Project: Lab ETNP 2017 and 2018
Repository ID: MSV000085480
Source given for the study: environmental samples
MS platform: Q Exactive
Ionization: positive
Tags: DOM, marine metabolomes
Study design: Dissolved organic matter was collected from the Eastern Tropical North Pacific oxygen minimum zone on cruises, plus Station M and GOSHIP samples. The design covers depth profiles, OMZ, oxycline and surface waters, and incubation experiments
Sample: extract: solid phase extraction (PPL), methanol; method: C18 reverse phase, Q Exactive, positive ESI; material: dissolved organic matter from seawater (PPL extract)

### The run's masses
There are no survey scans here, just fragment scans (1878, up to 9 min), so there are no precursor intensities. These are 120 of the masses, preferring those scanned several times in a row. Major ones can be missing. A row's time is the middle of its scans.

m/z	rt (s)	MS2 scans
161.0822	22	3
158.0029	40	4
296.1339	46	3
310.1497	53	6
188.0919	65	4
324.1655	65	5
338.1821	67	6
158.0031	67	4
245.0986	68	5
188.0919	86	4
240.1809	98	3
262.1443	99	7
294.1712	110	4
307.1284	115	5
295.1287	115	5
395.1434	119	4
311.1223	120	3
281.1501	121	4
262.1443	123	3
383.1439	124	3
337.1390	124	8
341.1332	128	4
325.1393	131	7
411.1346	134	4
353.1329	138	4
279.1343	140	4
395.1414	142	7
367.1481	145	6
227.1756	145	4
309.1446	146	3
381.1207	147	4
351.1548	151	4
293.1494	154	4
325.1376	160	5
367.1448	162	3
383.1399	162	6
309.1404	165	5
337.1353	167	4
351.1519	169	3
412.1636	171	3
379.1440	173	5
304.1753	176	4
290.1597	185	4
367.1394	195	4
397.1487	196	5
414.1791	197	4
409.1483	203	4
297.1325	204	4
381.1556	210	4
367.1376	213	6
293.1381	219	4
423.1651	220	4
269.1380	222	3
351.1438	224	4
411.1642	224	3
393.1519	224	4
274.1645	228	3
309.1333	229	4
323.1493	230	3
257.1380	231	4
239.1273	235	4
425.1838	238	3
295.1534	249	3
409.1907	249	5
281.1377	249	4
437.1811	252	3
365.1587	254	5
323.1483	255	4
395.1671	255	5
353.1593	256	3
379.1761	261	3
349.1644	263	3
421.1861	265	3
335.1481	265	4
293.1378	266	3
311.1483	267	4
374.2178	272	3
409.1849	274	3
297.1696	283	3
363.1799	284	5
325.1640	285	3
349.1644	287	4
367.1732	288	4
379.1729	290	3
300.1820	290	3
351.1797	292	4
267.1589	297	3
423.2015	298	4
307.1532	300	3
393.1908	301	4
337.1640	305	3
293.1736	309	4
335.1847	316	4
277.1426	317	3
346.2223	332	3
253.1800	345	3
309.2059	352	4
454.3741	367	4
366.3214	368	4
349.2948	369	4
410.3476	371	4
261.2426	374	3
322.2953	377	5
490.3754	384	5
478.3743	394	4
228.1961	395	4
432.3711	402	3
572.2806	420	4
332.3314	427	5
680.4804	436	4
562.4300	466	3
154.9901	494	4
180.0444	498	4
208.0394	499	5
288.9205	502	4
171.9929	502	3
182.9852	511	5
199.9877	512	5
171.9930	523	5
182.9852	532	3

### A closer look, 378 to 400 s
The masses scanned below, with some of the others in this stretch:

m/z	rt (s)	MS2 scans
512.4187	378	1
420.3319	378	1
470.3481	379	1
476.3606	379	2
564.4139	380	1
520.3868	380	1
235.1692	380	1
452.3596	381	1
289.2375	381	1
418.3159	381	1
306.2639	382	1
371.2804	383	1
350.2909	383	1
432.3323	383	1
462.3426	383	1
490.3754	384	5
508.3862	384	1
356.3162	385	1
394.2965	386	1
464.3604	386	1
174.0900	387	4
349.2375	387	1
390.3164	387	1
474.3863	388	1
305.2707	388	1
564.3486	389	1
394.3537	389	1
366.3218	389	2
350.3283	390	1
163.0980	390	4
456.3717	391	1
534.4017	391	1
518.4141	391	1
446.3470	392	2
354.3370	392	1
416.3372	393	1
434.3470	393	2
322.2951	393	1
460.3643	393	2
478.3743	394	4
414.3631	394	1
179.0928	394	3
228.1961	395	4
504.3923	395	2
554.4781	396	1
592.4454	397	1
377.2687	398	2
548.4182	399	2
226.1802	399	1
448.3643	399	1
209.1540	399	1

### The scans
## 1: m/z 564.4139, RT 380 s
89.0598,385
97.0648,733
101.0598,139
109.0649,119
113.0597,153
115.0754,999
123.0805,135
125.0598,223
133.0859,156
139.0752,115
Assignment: Fragments with one fitting formula: 133.0859 C6H13O3+, 125.0598 C7H9O2+, 115.0754 C6H11O2+, 113.0597 C6H9O2+, 109.0649 C7H9O+, 101.0598 C5H9O2+, 97.0648 C6H9O+, 89.0598 C4H9O2+. Commonly read as 133.0859 (polyethylene glycol unit), 89.0598 (polyethylene glycol unit), though other structures fit. No formula scored well. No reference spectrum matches.

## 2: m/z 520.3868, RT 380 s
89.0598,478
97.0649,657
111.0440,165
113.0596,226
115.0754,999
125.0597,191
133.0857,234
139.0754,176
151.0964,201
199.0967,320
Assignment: Best ion formula, uncertain: C27H54NO8+. A better scan would help confirm this.
Peak assignments:
- 97.0649 = C6H9O+
- 111.0440 = C6H7O2+
- 113.0596 = C6H9O2+
- 115.0754 = C6H11O2+
- 125.0597 = C7H9O2+
- 139.0754 = C8H11O2+
- 151.0964 = C6H15O4+
- 199.0967 = C10H15O4+

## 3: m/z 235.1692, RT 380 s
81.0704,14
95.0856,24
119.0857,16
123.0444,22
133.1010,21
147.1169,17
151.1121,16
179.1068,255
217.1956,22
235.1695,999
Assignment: Tentatively 3,5-Ditert-butyl-4-hydroxybenzaldehyde, CC(C)(C)c1cc(C=O)cc(C(C)(C)C)c1O (C15H22O2, [M+H]+).
Ranked candidates for C15H22O2 [M+H]+:
- 3,5-Ditert-butyl-4-hydroxybenzaldehyde, CC(C)(C)c1cc(C=O)cc(C(C)(C)C)c1O: 0.65
- 3,5-Di-tert-butylsalicylaldehyde, CC(C)(C)c1cc(C=O)c(O)c(C(C)(C)C)c1: 0.07
- not listed: 0.28
Peak assignments:
- 81.0704 = C6H9+
- 95.0856 = C7H11+
- 119.0857 = C9H11+
- 123.0444 = C7H7O2+
- 133.1010 = C10H13+
- 147.1169 = C11H15+
- 151.1121 = C10H15O+
- 179.1068 = C11H15O2+
- 235.1695 = precursor

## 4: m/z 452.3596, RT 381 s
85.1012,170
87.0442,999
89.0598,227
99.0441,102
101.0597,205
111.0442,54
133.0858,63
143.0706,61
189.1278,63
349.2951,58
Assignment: Likely formula C23H46O7 ([M+NH4]+, ion C23H50NO7+).
Ranked candidates for C23H46O7 [M+NH4]+:
- CCCCCCCCCCCOCCOCCOCCOCCOCCC(=O)OC (in silico): 0.16
- not listed: 0.84
Peak assignments:
- 85.1012 = C6H13+
- 87.0442 = C4H7O2+
- 89.0598 = C4H9O2+
- 99.0441 = C5H7O2+
- 101.0597 = C5H9O2+
- 111.0442 = C6H7O2+
- 133.0858 = C6H13O3+
- 143.0706 = C7H11O3+
- 189.1278 = C13H17O+
- 349.2951 = C19H41O5+

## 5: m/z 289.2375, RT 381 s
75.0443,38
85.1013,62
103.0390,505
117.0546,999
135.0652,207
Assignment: Likely formula C16H32O4 ([M+H]+, ion C16H33O4+).
Peak assignments:
- 85.1013 = C6H13+
- 103.0390 = C4H7O3+
- 117.0546 = C5H9O3+
- 135.0652 = C5H11O4+

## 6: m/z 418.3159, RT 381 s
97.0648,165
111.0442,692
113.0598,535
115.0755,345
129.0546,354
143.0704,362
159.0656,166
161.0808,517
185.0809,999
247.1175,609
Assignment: Best ion formula, uncertain: C22H44NO6+.
Ranked candidates for C22H40O6 [M+NH4]+:
- CCCCC(CC)C1OCC(OC(=O)CCCCC(=O)OCCC(C)C)CO1: 0.13
- CCOC(=O)CC(CCCCCCCCC(C)C)OC(=O)CC(C)CC(=O)O: 0.06
- not listed: 0.81
Peak assignments:
- 97.0648 = C6H9O+
- 111.0442 = C6H7O2+
- 113.0598 = C6H9O2+
- 115.0755 = C6H11O2+
- 129.0546 = C6H9O3+
- 143.0704 = C7H11O3+
- 159.0656 = C7H11O4+
- 161.0808 = C7H13O4+
- 185.0809 = C9H13O4+
- 247.1175 = C11H19O6+

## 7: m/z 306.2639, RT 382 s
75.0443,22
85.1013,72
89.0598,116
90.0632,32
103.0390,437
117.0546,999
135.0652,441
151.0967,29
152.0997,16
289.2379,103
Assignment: Appears at about the same time as scan 5, and the two masses fit one molecule, C16H32O4, as [M+H]+ there and [M+NH4]+ here. That would make the ion C16H36NO4+.
Peak assignments:
- 85.1013 = C6H13+
- 103.0390 = C4H7O3+
- 117.0546 = C5H9O3+
- 135.0652 = C5H11O4+
- 289.2379 = C16H33O4+

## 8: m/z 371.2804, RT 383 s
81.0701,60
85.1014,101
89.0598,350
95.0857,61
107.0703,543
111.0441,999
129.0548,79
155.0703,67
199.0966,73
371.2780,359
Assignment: Ranked ion formulas (unconfirmed): C21H39O5+, score 0.55. The first would be C21H38O5 as [M+H]+. Assuming C21H39O5+: assigned ions: 199.0966 C10H15O4+, 155.0703 C8H11O3+, 129.0548 C6H9O3+, 111.0441 C6H7O2+, 107.0703 C4H11O3+, 95.0857 C7H11+, 85.1014 C6H13+, 81.0701 C6H9+. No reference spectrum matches.

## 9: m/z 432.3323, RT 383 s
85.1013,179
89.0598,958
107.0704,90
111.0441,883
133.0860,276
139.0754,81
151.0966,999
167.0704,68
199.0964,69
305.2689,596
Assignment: Likely formula C23H42O6 ([M+NH4]+, ion C23H46NO6+).
Peak assignments:
- 85.1013 = C6H13+
- 107.0704 = C4H11O3+
- 111.0441 = C6H7O2+
- 139.0754 = C8H11O2+
- 151.0966 = C6H15O4+
- 167.0704 = C9H11O3+
- 199.0964 = C10H15O4+
- 305.2689 = C17H37O4+

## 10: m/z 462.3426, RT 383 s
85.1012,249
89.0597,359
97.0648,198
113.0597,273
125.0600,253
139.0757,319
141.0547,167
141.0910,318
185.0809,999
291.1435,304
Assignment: Best ion formula, uncertain: C24H48NO7+.
Peak assignments:
- 85.1012 = C6H13+
- 97.0648 = C6H9O+
- 113.0597 = C6H9O2+
- 125.0600 = C7H9O2+
- 139.0757 = C8H11O2+
- 141.0547 = C7H9O3+
- 141.0910 = C8H13O2+
- 185.0809 = C9H13O4+
- 291.1435 = C13H23O7+

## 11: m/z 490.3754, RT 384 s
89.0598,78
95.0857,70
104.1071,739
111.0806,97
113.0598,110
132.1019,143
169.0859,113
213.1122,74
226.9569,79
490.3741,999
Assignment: Tentatively LDGCC 16:0, CCCCCCCCCCCCCCCC(=O)OCC(O)COC(OCC[N+](C)(C)C)C(=O)[O-] or a related isomer (C26H51NO7, [M+H]+). A better scan would help confirm this.
Peak assignments:
- 95.0857 = C7H11+
- 104.1071 = C5H14NO+
- 111.0806 = C7H11O+
- 113.0598 = C6H9O2+
- 132.1019 = C6H14NO2+
- 169.0859 = C9H13O3+
- 213.1122 = C11H17O4+
- 490.3741 = precursor

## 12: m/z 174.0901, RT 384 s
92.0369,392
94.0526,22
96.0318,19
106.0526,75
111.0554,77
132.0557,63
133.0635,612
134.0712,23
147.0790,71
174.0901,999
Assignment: Mass differences fit HCN to 147.0790. Fragments with one fitting formula: 132.0557 C7H6N3+. No formula scored well. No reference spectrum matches.

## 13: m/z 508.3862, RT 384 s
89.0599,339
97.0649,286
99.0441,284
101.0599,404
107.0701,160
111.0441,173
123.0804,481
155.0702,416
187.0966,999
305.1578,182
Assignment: Best ion formula, uncertain: C26H54NO8+.
Peak assignments:
- 89.0599 = C4H9O2+
- 97.0649 = C6H9O+
- 99.0441 = C5H7O2+
- 101.0599 = C5H9O2+
- 107.0701 = C4H11O3+
- 111.0441 = C6H7O2+
- 155.0702 = C8H11O3+
- 187.0966 = C9H15O4+

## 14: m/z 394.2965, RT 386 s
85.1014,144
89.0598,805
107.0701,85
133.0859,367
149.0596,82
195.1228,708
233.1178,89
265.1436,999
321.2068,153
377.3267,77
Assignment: Best ion formula, uncertain: C23H40NO4+.
Peak assignments:
- 85.1014 = C6H13+
- 107.0701 = C4H11O3+
- 149.0596 = C9H9O2+
- 265.1436 = C15H21O4+
- 321.2068 = C19H29O4+

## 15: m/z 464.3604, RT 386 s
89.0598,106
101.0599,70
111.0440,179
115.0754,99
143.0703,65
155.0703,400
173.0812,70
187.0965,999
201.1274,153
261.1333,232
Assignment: Likely formula C24H46O7 ([M+NH4]+, ion C24H50NO7+).
Ranked candidates for C24H46O7 [M+NH4]+:
- CCCCCCCCCCCOCCOCCOCCOC(=O)CCCCCC(=O)O (in silico): 0.13
- 6-[2-[2-(2-dodecoxyethoxy)ethoxy]ethoxy]-6-oxohexanoic acid, CCCCCCCCCCCCOCCOCCOCCOC(=O)CCCCC(=O)O: 0.06
- not listed: 0.81
Peak assignments:
- 101.0599 = C5H9O2+
- 111.0440 = C6H7O2+
- 115.0754 = C6H11O2+
- 143.0703 = C7H11O3+
- 155.0703 = C8H11O3+
- 173.0812 = C8H13O4+
- 187.0965 = C9H15O4+
- 201.1274 = C14H17O+

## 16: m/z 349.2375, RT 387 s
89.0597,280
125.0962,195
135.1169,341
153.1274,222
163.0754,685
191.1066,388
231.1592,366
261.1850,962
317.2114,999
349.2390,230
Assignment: Likely formula C21H32O4 ([M+H]+, ion C21H33O4+).
Peak assignments:
- 125.0962 = C8H13O+
- 135.1169 = C10H15+
- 153.1274 = C10H17O+
- 163.0754 = C10H11O2+
- 191.1066 = C12H15O2+
- 231.1592 = C12H23O4+
- 261.1850 = C17H25O2+
- 317.2114 = C20H29O3+
- 349.2390 = precursor

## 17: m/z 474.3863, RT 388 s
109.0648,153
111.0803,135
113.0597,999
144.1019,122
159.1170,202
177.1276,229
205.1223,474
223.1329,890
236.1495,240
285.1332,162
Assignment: Fragments with one fitting formula: 159.1170 C12H15+, 144.1019 C7H14NO2+, 113.0597 C6H9O2+, 111.0803 C7H11O+, 109.0648 C7H9O+. No formula scored well. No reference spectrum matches.

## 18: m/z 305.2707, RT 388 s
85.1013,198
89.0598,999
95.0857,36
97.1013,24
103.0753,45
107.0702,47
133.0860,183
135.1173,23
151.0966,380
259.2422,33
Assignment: [M+H]+ of C17H36O4; probably 2-[2-(2-undecoxyethoxy)ethoxy]ethanol, CCCCCCCCCCCOCCOCCOCCO or a near isomer.
Peak assignments:
- 85.1013 = C6H13+
- 103.0753 = C5H11O2+
- 107.0702 = C4H11O3+
- 151.0966 = C6H15O4+

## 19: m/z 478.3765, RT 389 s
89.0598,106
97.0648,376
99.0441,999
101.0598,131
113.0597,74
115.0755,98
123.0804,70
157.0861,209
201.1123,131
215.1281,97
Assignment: Fragments with one fitting formula: 157.0861 C8H13O3+, 115.0755 C6H11O2+, 113.0597 C6H9O2+, 101.0598 C5H9O2+, 99.0441 C5H7O2+, 97.0648 C6H9O+, 89.0598 C4H9O2+. No formula scored well. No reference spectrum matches.

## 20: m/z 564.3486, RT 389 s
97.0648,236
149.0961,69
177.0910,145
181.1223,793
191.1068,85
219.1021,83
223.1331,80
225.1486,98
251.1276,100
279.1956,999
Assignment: Fragments with one fitting formula: 149.0961 C10H13O+, 97.0648 C6H9O+. No formula scored well. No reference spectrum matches.

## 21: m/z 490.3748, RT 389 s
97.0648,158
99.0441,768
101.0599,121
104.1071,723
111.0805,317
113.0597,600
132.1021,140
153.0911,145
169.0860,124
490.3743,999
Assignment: Best ion formula, uncertain: C26H52NO7+.
Peak assignments:
- 97.0648 = C6H9O+
- 99.0441 = C5H7O2+
- 101.0599 = C5H9O2+
- 104.1071 = C5H14NO+
- 111.0805 = C7H11O+
- 113.0597 = C6H9O2+
- 132.1021 = C6H14NO2+
- 153.0911 = C9H13O2+
- 169.0860 = C9H13O3+
- 490.3743 = precursor

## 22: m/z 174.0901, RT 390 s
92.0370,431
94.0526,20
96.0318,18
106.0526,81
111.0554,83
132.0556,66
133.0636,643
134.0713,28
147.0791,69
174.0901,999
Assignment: Mass differences fit HCN to 147.0791. Fragments with one fitting formula: 132.0556 C7H6N3+. No formula scored well. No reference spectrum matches.

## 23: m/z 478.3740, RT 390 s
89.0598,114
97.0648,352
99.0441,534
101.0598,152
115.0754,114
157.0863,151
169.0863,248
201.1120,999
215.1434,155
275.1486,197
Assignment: Ranked ion formulas (unconfirmed): C25H52NO7+, score 0.78. The first would be C25H48O7 as [M+NH4]+. Assuming C25H52NO7+: assigned product ions: 215.1434 C15H19O+, 201.1120 C10H17O4+, 169.0863 C9H13O3+, 157.0863 C8H13O3+, 115.0754 C6H11O2+, 101.0598 C5H9O2+, 99.0441 C5H7O2+, 97.0648 C6H9O+. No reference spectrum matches.

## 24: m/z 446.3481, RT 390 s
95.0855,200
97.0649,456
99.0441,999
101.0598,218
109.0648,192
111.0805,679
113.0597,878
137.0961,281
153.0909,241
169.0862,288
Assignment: Best ion formula, uncertain: C24H48NO6+.
Ranked candidates for C24H44O6 [M+NH4]+:
- Sorbitan monooleate, CCCCCCCCC=CCCCCCCCC(=O)OCC(O)C1OCC(O)C1O: 0.23
- CCCCCCCCCCCC(=O)OCC1COC(C)(CCC(=O)OCCCC)O1: 0.07
- methyl 9-hydroxy-10-(4-oxopentanoyloxy)octadecanoate, CCCCCCCCC(OC(=O)CCC(C)=O)C(O)CCCCCCCC(=O)OC: 0.04
- CCCCCCCCOC(=O)CCC1(C)OCC(COC(=O)CCCCCCC)O1: 0.04
- not listed: 0.62
Peak assignments:
- 95.0855 = C7H11+
- 97.0649 = C6H9O+
- 99.0441 = C5H7O2+
- 101.0598 = C5H9O2+
- 109.0648 = C7H9O+
- 111.0805 = C7H11O+
- 113.0597 = C6H9O2+
- 137.0961 = C9H13O+
- 153.0909 = C9H13O2+
- 169.0862 = C9H13O3+

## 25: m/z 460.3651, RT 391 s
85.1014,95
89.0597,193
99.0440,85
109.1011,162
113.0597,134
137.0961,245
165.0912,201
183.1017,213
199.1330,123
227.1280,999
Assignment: Best ion formula, uncertain: C25H50NO6+. A better scan would help confirm this.
Peak assignments:
- 85.1014 = C6H13+
- 99.0440 = C5H7O2+
- 109.1011 = C8H13+
- 113.0597 = C6H9O2+
- 137.0961 = C9H13O+
- 165.0912 = C10H13O2+
- 183.1017 = C10H15O3+
- 199.1330 = C11H19O3+
- 227.1280 = C12H19O4+

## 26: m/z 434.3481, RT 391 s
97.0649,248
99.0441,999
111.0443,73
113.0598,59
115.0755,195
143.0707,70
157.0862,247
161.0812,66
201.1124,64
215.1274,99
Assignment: Likely formula C23H44O6 ([M+NH4]+, ion C23H48NO6+). A better scan would help confirm this.
Peak assignments:
- 97.0649 = C6H9O+
- 99.0441 = C5H7O2+
- 111.0443 = C6H7O2+
- 113.0598 = C6H9O2+
- 115.0755 = C6H11O2+
- 143.0707 = C7H11O3+
- 157.0862 = C8H13O3+
- 161.0812 = C7H13O4+
- 201.1124 = C10H17O4+
- 215.1274 = C11H19O4+

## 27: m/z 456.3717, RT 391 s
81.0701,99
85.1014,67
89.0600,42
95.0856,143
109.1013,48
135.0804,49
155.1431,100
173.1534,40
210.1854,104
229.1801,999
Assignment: Fragments with one fitting formula: 155.1431 C10H19O+, 95.0856 C7H11+, 85.1014 C6H13+, 81.0701 C6H9+. No formula scored well. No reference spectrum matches.

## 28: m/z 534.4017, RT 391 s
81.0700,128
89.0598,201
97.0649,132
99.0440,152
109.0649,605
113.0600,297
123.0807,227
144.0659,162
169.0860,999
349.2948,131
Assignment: Best ion formula, uncertain: C28H56NO8+.
Peak assignments:
- 81.0700 = C6H9+
- 97.0649 = C6H9O+
- 99.0440 = C5H7O2+
- 109.0649 = C7H9O+
- 113.0600 = C6H9O2+
- 144.0659 = C6H10NO3+
- 169.0860 = C9H13O3+
- 349.2948 = C19H41O5+

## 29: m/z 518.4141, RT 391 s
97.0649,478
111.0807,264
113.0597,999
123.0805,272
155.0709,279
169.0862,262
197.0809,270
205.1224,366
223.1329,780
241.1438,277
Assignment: Fragments with one fitting formula: 155.0709 C8H11O3+, 113.0597 C6H9O2+, 111.0807 C7H11O+, 97.0649 C6H9O+. No formula scored well. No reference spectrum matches.

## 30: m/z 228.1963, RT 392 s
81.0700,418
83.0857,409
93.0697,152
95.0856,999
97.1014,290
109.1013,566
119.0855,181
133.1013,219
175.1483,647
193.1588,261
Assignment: The ion is C13H26NO2+.
Peak assignments:
- 81.0700 = C6H9+
- 83.0857 = C6H11+
- 93.0697 = C7H9+
- 95.0856 = C7H11+
- 97.1014 = C7H13+
- 109.1013 = C8H13+
- 119.0855 = C9H11+
- 133.1013 = C10H13+
- 175.1483 = C13H19+
- 193.1588 = C13H21O+

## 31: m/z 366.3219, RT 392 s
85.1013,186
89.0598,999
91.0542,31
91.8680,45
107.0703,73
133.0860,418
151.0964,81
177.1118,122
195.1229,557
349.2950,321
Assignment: Likely formula C19H40O5 ([M+NH4]+, ion C19H44NO5+).
Ranked candidates for C19H40O5 [M+NH4]+:
- 2-[2-[2-(2-undecoxyethoxy)ethoxy]ethoxy]ethanol, CCCCCCCCCCCOCCOCCOCCOCCO: 0.49
- not listed: 0.51
Peak assignments:
- 85.1013 = C6H13+
- 107.0703 = C4H11O3+
- 151.0964 = C6H15O4+
- 195.1229 = C8H19O5+
- 349.2950 = C19H41O5+

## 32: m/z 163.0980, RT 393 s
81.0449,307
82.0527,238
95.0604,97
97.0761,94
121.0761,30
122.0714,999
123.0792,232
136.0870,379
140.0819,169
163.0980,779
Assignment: The ion is C8H11N4+.
Peak assignments:
- 81.0449 = C4H5N2+
- 95.0604 = C5H7N2+
- 97.0761 = C5H9N2+
- 122.0714 = C6H8N3+
- 136.0870 = C7H10N3+
- 163.0980 = precursor

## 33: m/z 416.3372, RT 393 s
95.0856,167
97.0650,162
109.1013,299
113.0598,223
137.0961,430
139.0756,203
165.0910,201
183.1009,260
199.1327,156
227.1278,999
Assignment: Best ion formula, uncertain: C23H46NO5+.
Peak assignments:
- 95.0856 = C7H11+
- 97.0650 = C6H9O+
- 109.1013 = C8H13+
- 113.0598 = C6H9O2+
- 137.0961 = C9H13O+
- 139.0756 = C8H11O2+
- 165.0910 = C10H13O2+
- 183.1009 = C10H15O3+
- 199.1327 = C11H19O3+
- 227.1278 = C12H19O4+

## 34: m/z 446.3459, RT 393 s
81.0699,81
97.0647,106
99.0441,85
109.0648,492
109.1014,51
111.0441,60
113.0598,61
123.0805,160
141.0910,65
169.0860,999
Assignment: Best ion formula, uncertain: C24H48NO6+. A better scan would help confirm this.
Peak assignments:
- 81.0699 = C6H9+
- 97.0647 = C6H9O+
- 99.0441 = C5H7O2+
- 109.0648 = C7H9O+
- 109.1014 = C8H13+
- 111.0441 = C6H7O2+
- 113.0598 = C6H9O2+
- 141.0910 = C8H13O2+
- 169.0860 = C9H13O3+

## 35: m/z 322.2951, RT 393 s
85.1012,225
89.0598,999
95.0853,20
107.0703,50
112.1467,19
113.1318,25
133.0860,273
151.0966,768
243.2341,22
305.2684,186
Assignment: Tentatively 2-[2-(2-undecoxyethoxy)ethoxy]ethanol, CCCCCCCCCCCOCCOCCOCCO or a related isomer (C17H36O4, [M+NH4]+). Likely class: Organooxygen compounds.
Peak assignments:
- 85.1012 = C6H13+
- 107.0703 = C4H11O3+
- 151.0966 = C6H15O4+
- 305.2684 = C17H37O4+

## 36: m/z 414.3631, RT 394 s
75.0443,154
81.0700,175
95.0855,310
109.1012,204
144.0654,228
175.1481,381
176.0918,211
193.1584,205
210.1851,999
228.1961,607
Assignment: Fragments with one fitting formula: 144.0654 C6H10NO3+, 109.1012 C8H13+, 95.0855 C7H11+, 81.0700 C6H9+, 75.0443 C3H7O2+. No formula scored well. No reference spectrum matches.

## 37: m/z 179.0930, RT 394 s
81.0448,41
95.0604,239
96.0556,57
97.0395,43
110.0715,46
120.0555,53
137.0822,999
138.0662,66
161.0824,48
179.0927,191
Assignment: Likely formula C8H10N4O ([M+H]+, ion C8H11N4O+).
Peak assignments:
- 81.0448 = C4H5N2+
- 95.0604 = C5H7N2+
- 96.0556 = C4H6N3+
- 97.0395 = C4H5N2O+
- 110.0715 = C5H8N3+
- 120.0555 = C6H6N3+
- 137.0822 = C6H9N4+
- 138.0662 = C6H8N3O+
- 161.0824 = C8H9N4+
- 179.0927 = precursor

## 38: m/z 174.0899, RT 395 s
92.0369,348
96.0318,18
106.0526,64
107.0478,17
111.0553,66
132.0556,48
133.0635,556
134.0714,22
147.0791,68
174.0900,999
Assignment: Mass differences fit HCN to 147.0791. Fragments with one fitting formula: 132.0556 C7H6N3+. No formula scored well. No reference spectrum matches.

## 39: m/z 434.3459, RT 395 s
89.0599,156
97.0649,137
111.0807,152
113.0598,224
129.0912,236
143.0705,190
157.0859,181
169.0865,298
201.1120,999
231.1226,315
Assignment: Likely formula C23H44O6 ([M+NH4]+, ion C23H48NO6+).
Peak assignments:
- 97.0649 = C6H9O+
- 111.0807 = C7H11O+
- 113.0598 = C6H9O2+
- 129.0912 = C7H13O2+
- 143.0705 = C7H11O3+
- 157.0859 = C8H13O3+
- 169.0865 = C9H13O3+
- 201.1120 = C10H17O4+
- 231.1226 = C11H19O5+

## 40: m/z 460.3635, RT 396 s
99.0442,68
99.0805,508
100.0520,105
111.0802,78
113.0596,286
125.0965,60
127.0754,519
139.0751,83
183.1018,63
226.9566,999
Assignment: Best ion formula, uncertain: C25H50NO6+. A better scan would help confirm this.
Peak assignments:
- 99.0442 = C5H7O2+
- 99.0805 = C6H11O+
- 111.0802 = C7H11O+
- 113.0596 = C6H9O2+
- 125.0965 = C8H13O+
- 127.0754 = C7H11O2+
- 139.0751 = C8H11O2+
- 183.1018 = C10H15O3+

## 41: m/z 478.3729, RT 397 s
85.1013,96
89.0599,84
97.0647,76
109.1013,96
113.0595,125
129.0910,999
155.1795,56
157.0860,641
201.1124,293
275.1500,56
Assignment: Ranked ion formulas (unconfirmed): C25H52NO7+, score 0.77. The first would be C25H48O7 as [M+NH4]+. Assuming C25H52NO7+: assigned product ions: 201.1124 C10H17O4+, 157.0860 C8H13O3+, 155.1795 C11H23+, 129.0910 C7H13O2+, 113.0595 C6H9O2+, 109.1013 C8H13+, 97.0647 C6H9O+, 85.1013 C6H13+. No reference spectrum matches.

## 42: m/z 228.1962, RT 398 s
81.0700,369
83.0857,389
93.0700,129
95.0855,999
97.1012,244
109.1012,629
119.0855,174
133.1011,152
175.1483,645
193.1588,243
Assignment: The ion is C13H26NO2+.
Peak assignments:
- 81.0700 = C6H9+
- 83.0857 = C6H11+
- 93.0700 = C7H9+
- 95.0855 = C7H11+
- 97.1012 = C7H13+
- 109.1012 = C8H13+
- 119.0855 = C9H11+
- 133.1011 = C10H13+
- 175.1483 = C13H19+
- 193.1588 = C13H21O+

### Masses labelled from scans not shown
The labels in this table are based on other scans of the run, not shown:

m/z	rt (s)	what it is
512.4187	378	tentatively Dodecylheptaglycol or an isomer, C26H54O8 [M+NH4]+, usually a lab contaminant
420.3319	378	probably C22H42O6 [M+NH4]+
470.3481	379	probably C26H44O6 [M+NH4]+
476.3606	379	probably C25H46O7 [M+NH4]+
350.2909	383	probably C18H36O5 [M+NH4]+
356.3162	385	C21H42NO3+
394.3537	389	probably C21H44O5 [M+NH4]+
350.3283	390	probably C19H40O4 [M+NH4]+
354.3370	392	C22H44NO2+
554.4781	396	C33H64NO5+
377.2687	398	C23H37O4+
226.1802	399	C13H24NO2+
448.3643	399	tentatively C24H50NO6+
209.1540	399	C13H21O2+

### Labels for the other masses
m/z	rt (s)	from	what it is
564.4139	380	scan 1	no label
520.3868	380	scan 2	tentatively C27H54NO8+
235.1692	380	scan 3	tentatively 3,5-Ditert-butyl-4-hydroxybenzaldehyde, C15H22O2 [M+H]+, usually a lab contaminant
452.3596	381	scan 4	probably C23H46O7 [M+NH4]+
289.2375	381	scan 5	probably C16H32O4 [M+H]+
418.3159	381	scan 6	tentatively C22H44NO6+
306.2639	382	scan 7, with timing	probably [M+NH4]+ of the molecule that gives 289.2375 (C16H32O4)
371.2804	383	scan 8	no label
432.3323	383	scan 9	probably C23H42O6 [M+NH4]+
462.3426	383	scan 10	tentatively C24H48NO7+
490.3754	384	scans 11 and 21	tentatively LDGCC 16:0 or an isomer, C26H51NO7 [M+H]+
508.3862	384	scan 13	tentatively C26H54NO8+
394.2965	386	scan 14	tentatively C23H40NO4+
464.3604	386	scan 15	probably C24H46O7 [M+NH4]+
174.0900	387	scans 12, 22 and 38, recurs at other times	no label (perhaps background, or a peak's tail)
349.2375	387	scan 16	probably C21H32O4 [M+H]+
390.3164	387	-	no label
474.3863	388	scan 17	no label
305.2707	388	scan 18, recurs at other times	likely 2-[2-(2-undecoxyethoxy)ethoxy]ethanol or an isomer, C17H36O4 [M+H]+, usually a lab contaminant (perhaps background, or a peak's tail)
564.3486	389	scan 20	no label
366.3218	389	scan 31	probably C19H40O5 [M+NH4]+, in a PEG-type series, so probably a contaminant
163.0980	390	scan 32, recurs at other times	C8H11N4+ (perhaps background, or a peak's tail)
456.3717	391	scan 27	no label
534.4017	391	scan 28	tentatively C28H56NO8+
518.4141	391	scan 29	no label
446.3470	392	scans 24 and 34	tentatively C24H48NO6+
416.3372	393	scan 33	tentatively C23H46NO5+, in a PEG-type series, so probably a contaminant
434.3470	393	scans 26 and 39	probably C23H44O6 [M+NH4]+
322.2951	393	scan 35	tentatively 2-[2-(2-undecoxyethoxy)ethoxy]ethanol or an isomer, C17H36O4 [M+NH4]+, usually a lab contaminant
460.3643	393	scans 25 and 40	tentatively C25H50NO6+, in a PEG-type series, so probably a contaminant
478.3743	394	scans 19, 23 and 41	no label
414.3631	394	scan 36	no label
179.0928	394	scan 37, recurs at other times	probably C8H10N4O [M+H]+ (perhaps background, or a peak's tail)
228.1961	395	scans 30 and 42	C13H26NO2+
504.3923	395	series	likely a PEG-type polymer or detergent, in a series 44.026 Da apart in neutral mass
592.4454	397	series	likely a PEG-type polymer or detergent, in a series 44.026 Da apart in neutral mass
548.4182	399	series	likely a PEG-type polymer or detergent, in a series 44.026 Da apart in neutral mass

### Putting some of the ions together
- At 381 s, 2 masses probably come from one molecule, C16H32O4: 289.2375 [M+H]+ and 306.2639 [M+NH4]+.